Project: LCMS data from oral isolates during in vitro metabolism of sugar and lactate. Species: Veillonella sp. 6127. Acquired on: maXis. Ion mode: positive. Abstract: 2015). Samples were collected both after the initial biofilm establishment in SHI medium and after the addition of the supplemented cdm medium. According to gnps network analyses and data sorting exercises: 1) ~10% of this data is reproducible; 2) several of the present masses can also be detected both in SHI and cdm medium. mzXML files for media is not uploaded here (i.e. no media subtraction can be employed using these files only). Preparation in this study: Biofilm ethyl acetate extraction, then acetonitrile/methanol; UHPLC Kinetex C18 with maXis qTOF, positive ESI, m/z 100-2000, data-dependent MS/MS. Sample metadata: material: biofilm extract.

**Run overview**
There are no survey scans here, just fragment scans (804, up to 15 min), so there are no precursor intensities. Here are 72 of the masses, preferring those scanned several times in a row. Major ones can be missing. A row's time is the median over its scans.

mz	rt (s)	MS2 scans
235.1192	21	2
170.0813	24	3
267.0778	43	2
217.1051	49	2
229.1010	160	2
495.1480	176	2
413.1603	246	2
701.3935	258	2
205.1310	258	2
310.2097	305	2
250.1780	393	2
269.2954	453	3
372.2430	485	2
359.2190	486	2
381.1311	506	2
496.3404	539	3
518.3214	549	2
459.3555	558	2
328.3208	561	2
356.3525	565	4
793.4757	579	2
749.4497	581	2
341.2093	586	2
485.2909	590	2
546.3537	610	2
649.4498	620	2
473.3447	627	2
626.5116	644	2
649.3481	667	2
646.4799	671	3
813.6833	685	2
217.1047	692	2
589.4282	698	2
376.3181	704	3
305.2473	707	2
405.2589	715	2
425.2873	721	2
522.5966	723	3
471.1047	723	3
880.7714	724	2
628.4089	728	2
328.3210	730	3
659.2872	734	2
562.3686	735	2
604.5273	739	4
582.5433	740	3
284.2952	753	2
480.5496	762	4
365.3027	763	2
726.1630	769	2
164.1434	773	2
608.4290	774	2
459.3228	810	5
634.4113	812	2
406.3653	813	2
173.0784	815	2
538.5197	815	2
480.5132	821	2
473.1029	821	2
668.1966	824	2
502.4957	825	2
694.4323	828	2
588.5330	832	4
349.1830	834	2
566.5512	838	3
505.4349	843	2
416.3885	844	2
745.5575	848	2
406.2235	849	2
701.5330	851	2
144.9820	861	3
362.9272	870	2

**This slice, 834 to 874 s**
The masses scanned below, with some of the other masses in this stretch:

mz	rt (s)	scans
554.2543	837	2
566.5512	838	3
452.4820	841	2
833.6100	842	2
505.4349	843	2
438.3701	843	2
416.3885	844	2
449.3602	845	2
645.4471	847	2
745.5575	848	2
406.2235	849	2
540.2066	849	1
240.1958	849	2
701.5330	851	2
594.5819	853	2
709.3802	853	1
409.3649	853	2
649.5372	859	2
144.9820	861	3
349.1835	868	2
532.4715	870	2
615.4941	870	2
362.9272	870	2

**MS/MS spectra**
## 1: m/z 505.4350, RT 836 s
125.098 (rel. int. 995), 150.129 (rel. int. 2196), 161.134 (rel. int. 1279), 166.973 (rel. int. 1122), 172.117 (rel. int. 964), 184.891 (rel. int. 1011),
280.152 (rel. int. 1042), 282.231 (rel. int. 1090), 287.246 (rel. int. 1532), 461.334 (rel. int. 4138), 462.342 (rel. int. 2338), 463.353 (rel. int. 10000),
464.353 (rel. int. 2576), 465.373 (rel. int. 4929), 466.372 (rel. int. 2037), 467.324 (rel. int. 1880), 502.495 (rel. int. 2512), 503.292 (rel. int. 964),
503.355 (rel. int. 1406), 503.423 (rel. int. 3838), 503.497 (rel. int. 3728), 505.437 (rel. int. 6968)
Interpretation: Small ions: 150.129 C10H16N+, 125.098 C8H13O+.

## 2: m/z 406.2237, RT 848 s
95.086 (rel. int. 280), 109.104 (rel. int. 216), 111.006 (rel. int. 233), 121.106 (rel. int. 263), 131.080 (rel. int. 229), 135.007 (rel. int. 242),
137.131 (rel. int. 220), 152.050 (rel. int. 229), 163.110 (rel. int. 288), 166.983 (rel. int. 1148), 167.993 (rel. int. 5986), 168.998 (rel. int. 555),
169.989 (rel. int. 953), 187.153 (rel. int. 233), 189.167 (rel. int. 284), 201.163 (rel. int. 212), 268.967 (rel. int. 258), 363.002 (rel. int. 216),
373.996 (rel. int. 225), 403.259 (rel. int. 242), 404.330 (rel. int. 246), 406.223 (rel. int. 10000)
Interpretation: Tentative composition C23H36NOS2+. Confidence 0.50.
Structure candidates for C23H35NOS2 [M+H]+, most likely first: CCCCCCCCCCCCCCCC(=O)Sc1nc2ccccc2s1 (in silico) 0.15; none of these 0.85
Peak formulas, by exact mass: 406.223 precursor; 189.167 C11H25S+; 167.993 C7H6NS2+; 163.110 C11H15O+; 95.086 C7H11+

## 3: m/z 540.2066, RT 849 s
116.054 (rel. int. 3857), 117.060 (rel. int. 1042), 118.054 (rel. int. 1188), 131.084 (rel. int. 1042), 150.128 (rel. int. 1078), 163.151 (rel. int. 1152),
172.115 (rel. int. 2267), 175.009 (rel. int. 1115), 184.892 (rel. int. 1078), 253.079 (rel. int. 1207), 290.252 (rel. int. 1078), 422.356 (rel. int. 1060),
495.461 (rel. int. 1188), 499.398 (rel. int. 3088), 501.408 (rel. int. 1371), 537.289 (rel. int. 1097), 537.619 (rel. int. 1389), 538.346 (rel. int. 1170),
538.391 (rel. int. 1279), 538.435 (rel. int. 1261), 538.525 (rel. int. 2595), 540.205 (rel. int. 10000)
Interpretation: Small ions: 150.128 C10H16N+.

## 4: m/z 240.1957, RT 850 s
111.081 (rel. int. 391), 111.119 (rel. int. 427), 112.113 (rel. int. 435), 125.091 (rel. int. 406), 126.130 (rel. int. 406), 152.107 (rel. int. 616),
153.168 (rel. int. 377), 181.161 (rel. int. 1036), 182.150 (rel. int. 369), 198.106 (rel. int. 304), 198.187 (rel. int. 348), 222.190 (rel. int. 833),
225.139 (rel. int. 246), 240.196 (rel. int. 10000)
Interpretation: Tentative composition C14H26NO2+. This scan alone may not settle the call.

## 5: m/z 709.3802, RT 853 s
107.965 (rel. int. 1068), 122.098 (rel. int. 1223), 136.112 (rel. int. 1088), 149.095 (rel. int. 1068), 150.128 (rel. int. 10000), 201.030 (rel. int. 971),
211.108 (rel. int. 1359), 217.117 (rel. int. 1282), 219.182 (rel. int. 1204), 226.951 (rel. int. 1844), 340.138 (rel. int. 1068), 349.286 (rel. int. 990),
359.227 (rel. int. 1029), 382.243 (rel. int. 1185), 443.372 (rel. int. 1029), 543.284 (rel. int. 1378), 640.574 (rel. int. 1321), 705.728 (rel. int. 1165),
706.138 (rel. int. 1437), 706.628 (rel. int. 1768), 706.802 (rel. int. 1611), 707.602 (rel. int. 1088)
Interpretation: Small ions: 136.112 C9H14N+, 122.098 C8H12N+.

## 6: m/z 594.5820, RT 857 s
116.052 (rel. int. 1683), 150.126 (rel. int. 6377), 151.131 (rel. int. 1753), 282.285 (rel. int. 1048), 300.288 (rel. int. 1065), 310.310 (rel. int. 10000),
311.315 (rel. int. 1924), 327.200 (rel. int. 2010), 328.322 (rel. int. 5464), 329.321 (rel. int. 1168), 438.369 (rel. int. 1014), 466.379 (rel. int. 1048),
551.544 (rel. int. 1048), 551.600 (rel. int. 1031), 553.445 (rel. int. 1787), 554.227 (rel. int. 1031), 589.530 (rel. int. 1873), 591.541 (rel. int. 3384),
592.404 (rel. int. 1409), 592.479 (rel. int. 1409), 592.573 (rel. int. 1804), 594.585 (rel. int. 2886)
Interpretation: Tentative formulas, best first: C38H76NO3+ 0.32.

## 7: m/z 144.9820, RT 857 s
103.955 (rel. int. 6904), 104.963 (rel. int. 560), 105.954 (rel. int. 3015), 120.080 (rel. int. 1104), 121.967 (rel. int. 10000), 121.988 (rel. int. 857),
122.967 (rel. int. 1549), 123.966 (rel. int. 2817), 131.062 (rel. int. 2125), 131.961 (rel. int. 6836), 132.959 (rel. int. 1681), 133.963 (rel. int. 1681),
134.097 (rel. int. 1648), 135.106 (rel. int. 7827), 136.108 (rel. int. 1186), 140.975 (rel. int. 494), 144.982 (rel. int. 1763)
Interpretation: Reads as inorganic or metal-containing ion. Confidence 0.80.

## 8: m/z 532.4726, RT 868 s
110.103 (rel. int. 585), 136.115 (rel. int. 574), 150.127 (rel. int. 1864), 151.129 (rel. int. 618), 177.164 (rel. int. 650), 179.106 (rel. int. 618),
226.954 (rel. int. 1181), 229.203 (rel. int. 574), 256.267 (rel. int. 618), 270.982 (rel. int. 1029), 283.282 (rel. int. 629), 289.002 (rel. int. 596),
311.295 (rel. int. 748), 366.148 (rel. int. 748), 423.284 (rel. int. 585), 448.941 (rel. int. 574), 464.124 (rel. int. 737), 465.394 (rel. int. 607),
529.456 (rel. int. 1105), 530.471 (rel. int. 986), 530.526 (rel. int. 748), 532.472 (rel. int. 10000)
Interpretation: Tentative composition C32H63NNaO3+. Another ion of the same compound would help confirm this.

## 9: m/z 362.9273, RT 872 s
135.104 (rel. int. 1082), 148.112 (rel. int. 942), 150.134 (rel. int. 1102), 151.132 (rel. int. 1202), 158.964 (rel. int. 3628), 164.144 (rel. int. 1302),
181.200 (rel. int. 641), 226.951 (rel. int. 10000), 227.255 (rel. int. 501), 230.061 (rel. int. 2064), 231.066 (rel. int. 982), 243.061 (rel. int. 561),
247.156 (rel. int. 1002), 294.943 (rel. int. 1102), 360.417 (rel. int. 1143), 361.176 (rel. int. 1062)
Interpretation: Reads as salt cluster ion. This scan alone may not settle the call. Confidence 0.74.

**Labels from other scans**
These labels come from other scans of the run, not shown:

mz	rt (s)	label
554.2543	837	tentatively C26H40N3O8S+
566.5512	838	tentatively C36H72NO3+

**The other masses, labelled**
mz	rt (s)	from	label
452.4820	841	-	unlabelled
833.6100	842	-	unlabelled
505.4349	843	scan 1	unlabelled
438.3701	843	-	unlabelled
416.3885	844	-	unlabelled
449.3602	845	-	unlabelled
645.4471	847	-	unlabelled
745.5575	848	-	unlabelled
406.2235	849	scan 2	tentatively C23H36NOS2+
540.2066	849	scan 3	unlabelled
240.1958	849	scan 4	tentatively C14H26NO2+
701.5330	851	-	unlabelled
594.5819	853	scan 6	unlabelled
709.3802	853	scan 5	unlabelled
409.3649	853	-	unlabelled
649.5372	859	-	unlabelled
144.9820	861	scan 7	probably an inorganic or metal-containing ion
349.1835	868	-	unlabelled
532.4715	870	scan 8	tentatively C32H63NNaO3+
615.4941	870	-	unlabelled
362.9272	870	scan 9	probably a salt cluster ion